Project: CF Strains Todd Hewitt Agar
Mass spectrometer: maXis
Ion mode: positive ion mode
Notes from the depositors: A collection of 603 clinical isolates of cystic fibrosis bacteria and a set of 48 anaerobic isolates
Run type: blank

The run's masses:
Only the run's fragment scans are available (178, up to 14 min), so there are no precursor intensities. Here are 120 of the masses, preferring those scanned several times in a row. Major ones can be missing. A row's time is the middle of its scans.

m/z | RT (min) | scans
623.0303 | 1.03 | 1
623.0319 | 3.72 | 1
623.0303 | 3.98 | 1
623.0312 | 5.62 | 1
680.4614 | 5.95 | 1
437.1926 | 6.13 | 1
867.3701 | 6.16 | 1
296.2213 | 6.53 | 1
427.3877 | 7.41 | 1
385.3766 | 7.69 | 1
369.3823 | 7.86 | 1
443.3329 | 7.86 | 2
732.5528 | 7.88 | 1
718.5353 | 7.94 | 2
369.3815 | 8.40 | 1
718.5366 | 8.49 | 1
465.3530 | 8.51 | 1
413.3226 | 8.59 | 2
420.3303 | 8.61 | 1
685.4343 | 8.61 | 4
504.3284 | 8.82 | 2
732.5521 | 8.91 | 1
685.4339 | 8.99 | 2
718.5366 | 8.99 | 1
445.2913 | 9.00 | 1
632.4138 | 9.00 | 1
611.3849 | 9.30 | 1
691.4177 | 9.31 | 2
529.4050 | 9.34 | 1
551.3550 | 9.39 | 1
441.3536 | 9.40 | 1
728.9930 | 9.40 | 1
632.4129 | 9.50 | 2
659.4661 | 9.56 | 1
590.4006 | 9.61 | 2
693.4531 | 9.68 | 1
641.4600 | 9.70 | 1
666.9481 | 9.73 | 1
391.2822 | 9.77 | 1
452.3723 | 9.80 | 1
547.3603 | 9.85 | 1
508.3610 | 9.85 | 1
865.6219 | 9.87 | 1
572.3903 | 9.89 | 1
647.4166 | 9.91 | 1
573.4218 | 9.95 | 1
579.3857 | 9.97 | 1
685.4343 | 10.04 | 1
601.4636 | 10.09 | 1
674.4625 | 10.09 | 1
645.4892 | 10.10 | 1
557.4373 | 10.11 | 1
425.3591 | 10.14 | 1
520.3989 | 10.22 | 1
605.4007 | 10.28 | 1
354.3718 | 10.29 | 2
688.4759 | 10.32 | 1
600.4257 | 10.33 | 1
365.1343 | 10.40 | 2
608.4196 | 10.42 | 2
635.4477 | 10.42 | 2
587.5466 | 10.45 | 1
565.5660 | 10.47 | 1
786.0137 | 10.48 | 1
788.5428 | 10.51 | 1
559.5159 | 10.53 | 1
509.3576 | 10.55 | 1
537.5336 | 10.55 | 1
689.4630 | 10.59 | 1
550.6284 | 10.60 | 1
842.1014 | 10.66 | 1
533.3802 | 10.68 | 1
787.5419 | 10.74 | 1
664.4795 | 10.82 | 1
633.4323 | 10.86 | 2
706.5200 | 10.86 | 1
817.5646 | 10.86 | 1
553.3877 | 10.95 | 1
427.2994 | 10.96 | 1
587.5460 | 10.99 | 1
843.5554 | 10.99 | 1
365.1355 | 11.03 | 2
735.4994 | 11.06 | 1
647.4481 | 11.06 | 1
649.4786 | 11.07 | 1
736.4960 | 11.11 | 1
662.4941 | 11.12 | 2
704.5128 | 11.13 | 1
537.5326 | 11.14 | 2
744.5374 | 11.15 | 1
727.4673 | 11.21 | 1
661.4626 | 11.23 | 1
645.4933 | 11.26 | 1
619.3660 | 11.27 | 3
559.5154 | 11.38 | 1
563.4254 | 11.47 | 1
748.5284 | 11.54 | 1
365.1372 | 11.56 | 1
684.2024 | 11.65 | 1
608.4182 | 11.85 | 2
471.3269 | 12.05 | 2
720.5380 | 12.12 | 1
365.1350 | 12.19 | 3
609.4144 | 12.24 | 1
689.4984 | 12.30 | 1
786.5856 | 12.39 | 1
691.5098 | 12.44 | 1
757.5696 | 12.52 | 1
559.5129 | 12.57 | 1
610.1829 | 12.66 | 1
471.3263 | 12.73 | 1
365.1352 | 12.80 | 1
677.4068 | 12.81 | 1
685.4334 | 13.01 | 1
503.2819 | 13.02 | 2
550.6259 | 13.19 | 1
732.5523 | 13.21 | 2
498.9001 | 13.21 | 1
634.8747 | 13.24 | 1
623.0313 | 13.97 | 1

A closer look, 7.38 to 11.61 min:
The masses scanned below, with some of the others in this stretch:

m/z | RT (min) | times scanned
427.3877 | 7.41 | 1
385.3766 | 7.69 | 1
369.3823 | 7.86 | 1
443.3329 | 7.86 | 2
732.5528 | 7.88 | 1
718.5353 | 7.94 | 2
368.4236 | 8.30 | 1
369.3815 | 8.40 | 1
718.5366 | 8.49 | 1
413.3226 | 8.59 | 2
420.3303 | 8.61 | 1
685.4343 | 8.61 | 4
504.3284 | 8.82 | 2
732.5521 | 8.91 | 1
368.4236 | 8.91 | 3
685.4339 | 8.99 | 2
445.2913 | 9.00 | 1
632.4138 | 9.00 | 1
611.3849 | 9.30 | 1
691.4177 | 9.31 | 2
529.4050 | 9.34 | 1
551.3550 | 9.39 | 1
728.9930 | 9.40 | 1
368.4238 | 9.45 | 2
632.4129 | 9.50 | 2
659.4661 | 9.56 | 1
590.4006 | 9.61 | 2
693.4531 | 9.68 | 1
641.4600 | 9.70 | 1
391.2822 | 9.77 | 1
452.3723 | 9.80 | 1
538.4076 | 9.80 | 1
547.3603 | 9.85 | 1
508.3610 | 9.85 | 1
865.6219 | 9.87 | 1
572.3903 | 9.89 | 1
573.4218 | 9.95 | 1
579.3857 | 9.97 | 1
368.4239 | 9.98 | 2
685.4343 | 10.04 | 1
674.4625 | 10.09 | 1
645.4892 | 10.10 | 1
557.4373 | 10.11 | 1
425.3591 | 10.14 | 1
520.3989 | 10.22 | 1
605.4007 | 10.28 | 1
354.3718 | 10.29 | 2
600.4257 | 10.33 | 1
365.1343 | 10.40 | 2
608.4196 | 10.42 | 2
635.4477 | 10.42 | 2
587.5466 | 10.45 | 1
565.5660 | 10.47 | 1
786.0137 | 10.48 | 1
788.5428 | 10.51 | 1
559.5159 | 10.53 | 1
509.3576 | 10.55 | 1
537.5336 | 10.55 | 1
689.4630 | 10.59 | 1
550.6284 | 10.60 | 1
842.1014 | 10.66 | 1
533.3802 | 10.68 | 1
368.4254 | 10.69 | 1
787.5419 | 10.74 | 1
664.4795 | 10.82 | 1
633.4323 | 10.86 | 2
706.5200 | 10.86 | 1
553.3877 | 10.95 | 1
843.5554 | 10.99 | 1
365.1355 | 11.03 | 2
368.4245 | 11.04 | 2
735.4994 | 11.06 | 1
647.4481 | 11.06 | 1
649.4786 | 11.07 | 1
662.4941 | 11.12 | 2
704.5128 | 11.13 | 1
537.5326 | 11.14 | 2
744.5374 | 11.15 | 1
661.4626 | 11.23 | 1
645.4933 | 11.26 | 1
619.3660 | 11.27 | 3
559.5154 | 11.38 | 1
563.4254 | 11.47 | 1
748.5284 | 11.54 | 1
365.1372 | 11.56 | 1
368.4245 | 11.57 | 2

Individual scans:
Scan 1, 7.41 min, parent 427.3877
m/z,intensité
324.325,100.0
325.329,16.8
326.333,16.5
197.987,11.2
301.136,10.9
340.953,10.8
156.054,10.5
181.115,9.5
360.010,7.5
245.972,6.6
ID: Likely formula C25H50N2O3 ([M+H]+, ion C25H51N2O3+). This scan alone may not settle the call.
Possible structures for C25H50N2O3 [M+H]+ (probability):
  carboxymethyl-dimethyl-[3-(octadecanoylamino)propyl]azanium, CCCCCCCCCCCCCCCCCC(=O)NCCC[N+](C)(C)CC(=O)[O-], p=0.31
  CC(C)CCCCCCCCCCCCCCC(=O)NCCC[N+](C)(C)CC(=O)[O-], p=0.06
  none of these, p=0.63

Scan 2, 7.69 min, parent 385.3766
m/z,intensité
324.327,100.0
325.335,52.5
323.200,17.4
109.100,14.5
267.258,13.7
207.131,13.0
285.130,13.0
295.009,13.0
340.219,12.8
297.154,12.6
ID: Likely formula C23H48N2O2 ([M+H]+, ion C23H49N2O2+). This scan alone may not settle the call.
Possible structures for C23H48N2O2 [M+H]+ (probability):
  N,N-dimethyl-3-(octadecanoylamino)propan-1-amine oxide, CCCCCCCCCCCCCCCCCC(=O)NCCC[N+](C)(C)[O-], p=0.47
  CC(C)CCCCCCCCCCCCCCC(=O)NCCC[N+](C)(C)[O-], p=0.04
  none of these, p=0.49

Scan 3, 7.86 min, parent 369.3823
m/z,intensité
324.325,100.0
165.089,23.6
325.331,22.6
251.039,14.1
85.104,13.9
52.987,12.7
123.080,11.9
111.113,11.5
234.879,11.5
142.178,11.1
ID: Neutral losses: C2H7N to 324.325. Ion formula probably C23H49N2O+.

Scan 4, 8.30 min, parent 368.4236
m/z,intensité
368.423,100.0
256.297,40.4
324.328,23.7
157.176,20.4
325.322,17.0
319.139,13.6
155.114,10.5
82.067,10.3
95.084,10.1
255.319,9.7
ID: Ion formula probably C25H54N+.

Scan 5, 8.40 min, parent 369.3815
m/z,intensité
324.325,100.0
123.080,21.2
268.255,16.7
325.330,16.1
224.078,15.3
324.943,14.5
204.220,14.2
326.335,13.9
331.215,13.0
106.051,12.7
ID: Ion formula C23H49N2O+; adduct and structure open. This scan alone may not settle the call.

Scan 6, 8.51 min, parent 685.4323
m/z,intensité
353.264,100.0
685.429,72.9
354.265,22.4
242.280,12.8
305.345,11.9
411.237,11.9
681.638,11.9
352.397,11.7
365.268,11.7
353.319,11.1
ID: Ion formula probably C42H63NaO4P+. Another ion of the same compound would help confirm this.

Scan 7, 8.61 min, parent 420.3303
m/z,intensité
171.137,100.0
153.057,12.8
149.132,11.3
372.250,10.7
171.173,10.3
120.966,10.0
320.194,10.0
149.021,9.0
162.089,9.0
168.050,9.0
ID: Ion formula probably C22H46NO6+. Another ion of the same compound would help confirm this.

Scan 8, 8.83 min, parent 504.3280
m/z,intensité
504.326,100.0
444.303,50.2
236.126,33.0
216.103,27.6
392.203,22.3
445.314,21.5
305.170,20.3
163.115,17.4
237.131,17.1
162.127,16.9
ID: Neutral losses: C2H4O2 to 444.303. Small ions: 162.127 C11H16N+. No formula scored well. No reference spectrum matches.

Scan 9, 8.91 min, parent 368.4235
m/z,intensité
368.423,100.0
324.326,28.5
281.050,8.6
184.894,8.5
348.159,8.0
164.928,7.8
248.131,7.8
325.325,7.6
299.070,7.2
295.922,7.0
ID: Ion formula probably C25H54N+. This scan alone may not settle the call.

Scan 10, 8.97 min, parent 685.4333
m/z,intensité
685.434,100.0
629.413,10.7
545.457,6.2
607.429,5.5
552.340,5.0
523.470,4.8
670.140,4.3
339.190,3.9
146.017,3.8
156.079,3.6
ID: Ion formula probably C42H63NaO4P+. Another ion of the same compound would help confirm this.

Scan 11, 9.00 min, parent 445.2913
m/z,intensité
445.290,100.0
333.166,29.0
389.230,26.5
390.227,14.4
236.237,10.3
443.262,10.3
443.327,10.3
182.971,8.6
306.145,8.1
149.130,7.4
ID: Neutral losses: C4H8 to 389.230. Ion formula probably C25H42NaO5+. Another ion of the same compound would help confirm this.

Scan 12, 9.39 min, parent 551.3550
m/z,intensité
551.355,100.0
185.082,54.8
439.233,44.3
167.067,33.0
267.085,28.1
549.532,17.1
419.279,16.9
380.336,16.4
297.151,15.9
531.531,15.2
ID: Ion formula probably C29H52NaO8+. This scan alone may not settle the call.

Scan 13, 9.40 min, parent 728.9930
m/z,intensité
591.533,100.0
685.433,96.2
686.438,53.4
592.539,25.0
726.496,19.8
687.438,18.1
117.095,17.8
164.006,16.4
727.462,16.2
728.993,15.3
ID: No formula scored well. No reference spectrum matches.

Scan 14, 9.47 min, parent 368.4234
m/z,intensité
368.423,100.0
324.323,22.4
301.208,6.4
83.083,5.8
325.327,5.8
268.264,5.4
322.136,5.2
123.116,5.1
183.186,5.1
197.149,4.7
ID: Ion formula probably C25H54N+. This scan alone may not settle the call.

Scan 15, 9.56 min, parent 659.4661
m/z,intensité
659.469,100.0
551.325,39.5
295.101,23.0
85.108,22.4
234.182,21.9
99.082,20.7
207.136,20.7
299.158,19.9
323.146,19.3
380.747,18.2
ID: Ion formula probably C34H68NaO10+. Another ion of the same compound would help confirm this.

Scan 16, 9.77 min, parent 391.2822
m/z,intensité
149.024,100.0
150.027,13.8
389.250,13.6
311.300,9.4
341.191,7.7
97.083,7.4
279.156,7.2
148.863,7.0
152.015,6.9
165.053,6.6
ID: Ion formula probably C24H39O4+. Likely class: Benzene and substituted derivatives.

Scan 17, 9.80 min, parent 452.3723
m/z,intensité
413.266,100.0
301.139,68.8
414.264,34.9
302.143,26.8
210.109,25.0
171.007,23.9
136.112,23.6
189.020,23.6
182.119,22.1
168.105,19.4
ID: Small ions: 136.112 C9H14N+. No formula scored well. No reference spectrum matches.

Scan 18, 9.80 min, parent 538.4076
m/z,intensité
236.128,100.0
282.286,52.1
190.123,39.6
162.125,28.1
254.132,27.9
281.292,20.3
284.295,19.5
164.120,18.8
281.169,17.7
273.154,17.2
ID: Ion formula probably C31H56NO6+. This scan alone may not settle the call.

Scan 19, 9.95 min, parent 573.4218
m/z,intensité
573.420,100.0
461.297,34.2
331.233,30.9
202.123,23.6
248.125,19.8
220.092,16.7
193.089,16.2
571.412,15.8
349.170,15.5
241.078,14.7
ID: No formula scored well. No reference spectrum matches.

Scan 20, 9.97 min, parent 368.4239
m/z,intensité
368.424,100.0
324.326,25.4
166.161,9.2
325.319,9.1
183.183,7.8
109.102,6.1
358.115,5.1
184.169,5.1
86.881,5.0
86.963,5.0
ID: Ion formula probably C25H54N+. This scan alone may not settle the call.

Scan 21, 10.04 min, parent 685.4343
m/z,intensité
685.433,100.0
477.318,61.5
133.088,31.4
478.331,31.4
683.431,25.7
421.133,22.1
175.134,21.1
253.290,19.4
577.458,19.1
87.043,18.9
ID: Ion formula C42H63NaO4P+; adduct and structure open. Another ion of the same compound would help confirm this.

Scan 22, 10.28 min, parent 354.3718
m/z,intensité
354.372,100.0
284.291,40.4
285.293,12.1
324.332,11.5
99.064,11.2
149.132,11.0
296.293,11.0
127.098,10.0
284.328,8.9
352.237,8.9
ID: Ion formula C23H48NO+; adduct and structure open. This scan alone may not settle the call.

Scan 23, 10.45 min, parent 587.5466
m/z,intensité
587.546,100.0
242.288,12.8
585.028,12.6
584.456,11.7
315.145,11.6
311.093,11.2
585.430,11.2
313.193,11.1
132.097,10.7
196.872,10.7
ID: Ion formula probably C36H72N2NaO2+. Another ion of the same compound would help confirm this.

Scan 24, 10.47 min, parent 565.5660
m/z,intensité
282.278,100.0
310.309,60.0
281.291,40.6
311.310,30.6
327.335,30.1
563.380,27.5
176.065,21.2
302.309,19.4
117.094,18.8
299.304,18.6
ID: Ion formula probably C36H73N2O2+. Some main peaks are unassigned, so the spectrum may be mixed.

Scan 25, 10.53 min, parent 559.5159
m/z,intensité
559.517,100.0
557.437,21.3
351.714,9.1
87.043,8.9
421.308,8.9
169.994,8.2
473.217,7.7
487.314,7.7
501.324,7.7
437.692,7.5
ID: Ion formula probably C34H68N2NaO2+. Another ion of the same compound would help confirm this.

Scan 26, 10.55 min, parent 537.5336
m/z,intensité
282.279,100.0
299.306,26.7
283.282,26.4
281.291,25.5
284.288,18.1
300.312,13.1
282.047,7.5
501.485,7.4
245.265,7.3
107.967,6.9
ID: Ion formula probably C34H69N2O2+.
Possible structures for C34H68N2O2 [M+H]+ (probability):
  N-[2-(hexadecanoylamino)ethyl]hexadecanamide, CCCCCCCCCCCCCCCC(=O)NCCNC(=O)CCCCCCCCCCCCCCC, p=0.20
  2-hexyl-N-[2-(2-hexyldecanoylamino)ethyl]decanamide, CCCCCCCCC(CCCCCC)C(=O)NCCNC(=O)C(CCCCCC)CCCCCCCC, p=0.03
  none of these, p=0.77

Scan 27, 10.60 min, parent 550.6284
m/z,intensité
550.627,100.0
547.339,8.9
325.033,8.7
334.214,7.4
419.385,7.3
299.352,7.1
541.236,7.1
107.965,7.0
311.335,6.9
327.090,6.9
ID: Ion formula probably C38H80N+.

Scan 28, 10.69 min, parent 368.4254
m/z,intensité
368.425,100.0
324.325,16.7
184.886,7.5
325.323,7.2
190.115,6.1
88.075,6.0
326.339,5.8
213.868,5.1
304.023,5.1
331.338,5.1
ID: Ion formula probably C25H54N+.

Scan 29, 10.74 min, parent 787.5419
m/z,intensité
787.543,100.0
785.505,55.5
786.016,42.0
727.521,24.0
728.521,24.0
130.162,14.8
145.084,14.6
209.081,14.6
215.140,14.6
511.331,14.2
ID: Neutral losses: C2H4O2 to 727.521. No formula scored well. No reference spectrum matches.

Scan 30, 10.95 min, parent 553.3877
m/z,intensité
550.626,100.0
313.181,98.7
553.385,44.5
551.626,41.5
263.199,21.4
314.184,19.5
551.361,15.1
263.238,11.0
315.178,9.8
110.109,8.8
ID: Ion formula probably C30H58NaO5S+. Some main peaks are unassigned, so the spectrum may be mixed.

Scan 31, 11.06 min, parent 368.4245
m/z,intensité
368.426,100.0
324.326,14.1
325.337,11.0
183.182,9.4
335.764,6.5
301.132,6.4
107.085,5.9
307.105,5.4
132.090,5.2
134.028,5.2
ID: Ion formula probably C25H54N+. This scan alone may not settle the call.

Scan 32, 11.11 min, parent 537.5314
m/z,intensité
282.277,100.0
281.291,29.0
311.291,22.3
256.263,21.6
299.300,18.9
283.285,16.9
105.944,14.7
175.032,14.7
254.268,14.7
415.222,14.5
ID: Ion formula probably C34H69N2O2+. This scan alone may not settle the call. Some main peaks are unassigned, so the spectrum may be mixed.

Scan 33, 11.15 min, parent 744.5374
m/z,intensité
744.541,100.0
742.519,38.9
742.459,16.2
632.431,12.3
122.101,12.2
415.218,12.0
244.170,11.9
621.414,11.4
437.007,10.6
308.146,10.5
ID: No formula scored well. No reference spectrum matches.

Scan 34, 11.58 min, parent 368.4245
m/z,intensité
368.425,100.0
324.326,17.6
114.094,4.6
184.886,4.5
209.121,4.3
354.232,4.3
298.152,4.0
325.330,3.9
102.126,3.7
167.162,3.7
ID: Ion formula probably C25H54N+. This scan alone may not settle the call.

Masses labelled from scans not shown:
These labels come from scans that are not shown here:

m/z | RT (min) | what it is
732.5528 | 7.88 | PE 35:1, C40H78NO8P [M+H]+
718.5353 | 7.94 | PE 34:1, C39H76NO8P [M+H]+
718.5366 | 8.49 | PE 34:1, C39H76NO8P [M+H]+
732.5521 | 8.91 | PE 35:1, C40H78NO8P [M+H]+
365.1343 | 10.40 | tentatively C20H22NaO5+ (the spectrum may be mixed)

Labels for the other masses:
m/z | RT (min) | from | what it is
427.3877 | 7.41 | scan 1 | probably C25H50N2O3 [M+H]+
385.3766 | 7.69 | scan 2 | probably C23H48N2O2 [M+H]+
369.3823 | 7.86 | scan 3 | tentatively C23H49N2O+
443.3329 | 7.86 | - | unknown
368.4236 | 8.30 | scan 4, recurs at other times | tentatively C25H54N+ (perhaps background, or a peak's tail)
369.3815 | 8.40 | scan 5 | probably C23H49N2O+
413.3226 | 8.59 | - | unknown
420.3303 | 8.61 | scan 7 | tentatively C22H46NO6+
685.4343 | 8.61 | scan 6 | tentatively C42H63NaO4P+
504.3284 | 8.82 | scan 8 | unknown
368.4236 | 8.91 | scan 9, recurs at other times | tentatively C25H54N+ (perhaps background, or a peak's tail)
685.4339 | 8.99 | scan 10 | tentatively C42H63NaO4P+
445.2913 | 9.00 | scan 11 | tentatively C25H42NaO5+
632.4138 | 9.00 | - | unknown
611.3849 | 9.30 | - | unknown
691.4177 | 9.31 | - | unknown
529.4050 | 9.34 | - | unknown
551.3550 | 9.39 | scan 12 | tentatively C29H52NaO8+
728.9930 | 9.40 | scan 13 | unknown
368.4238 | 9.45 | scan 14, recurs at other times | tentatively C25H54N+ (perhaps background, or a peak's tail)
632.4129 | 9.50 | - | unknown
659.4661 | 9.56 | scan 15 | tentatively C34H68NaO10+
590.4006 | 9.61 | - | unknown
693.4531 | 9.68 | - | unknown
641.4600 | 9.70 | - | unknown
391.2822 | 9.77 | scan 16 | tentatively C24H39O4+
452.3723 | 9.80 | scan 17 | unknown
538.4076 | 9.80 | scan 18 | tentatively C31H56NO6+
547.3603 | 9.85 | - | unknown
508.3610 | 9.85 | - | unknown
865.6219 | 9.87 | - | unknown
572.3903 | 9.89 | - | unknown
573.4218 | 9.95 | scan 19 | unknown
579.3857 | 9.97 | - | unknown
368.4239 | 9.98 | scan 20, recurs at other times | tentatively C25H54N+ (perhaps background, or a peak's tail)
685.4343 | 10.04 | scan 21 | probably C42H63NaO4P+
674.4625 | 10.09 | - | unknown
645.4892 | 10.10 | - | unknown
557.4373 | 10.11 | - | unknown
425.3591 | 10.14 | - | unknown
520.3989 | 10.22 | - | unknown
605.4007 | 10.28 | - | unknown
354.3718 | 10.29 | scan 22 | probably C23H48NO+
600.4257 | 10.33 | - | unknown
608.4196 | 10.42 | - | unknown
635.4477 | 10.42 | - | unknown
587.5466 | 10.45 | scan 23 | tentatively C36H72N2NaO2+
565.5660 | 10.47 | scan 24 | tentatively C36H73N2O2+ (the spectrum may be mixed)
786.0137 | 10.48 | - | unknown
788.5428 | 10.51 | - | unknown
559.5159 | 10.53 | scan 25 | tentatively C34H68N2NaO2+
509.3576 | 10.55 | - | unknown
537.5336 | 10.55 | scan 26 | tentatively C34H69N2O2+
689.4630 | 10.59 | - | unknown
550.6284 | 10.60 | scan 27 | tentatively C38H80N+
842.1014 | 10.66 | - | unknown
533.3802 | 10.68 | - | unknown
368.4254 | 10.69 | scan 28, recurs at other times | tentatively C25H54N+ (perhaps background, or a peak's tail)
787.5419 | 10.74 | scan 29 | unknown
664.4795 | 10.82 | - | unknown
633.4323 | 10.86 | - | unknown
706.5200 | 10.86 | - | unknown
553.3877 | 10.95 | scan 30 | tentatively C30H58NaO5S+ (the spectrum may be mixed)
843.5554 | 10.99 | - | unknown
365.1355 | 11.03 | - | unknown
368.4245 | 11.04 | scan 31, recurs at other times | tentatively C25H54N+ (perhaps background, or a peak's tail)
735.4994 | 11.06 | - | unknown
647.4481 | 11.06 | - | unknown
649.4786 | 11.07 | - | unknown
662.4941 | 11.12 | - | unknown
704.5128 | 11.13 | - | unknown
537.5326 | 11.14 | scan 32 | tentatively C34H69N2O2+ (the spectrum may be mixed)
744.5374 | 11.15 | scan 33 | unknown
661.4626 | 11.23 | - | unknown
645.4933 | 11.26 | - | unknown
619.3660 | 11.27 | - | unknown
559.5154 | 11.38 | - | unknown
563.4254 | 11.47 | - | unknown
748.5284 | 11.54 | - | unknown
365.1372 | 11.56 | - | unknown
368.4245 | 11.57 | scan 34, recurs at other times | tentatively C25H54N+ (perhaps background, or a peak's tail)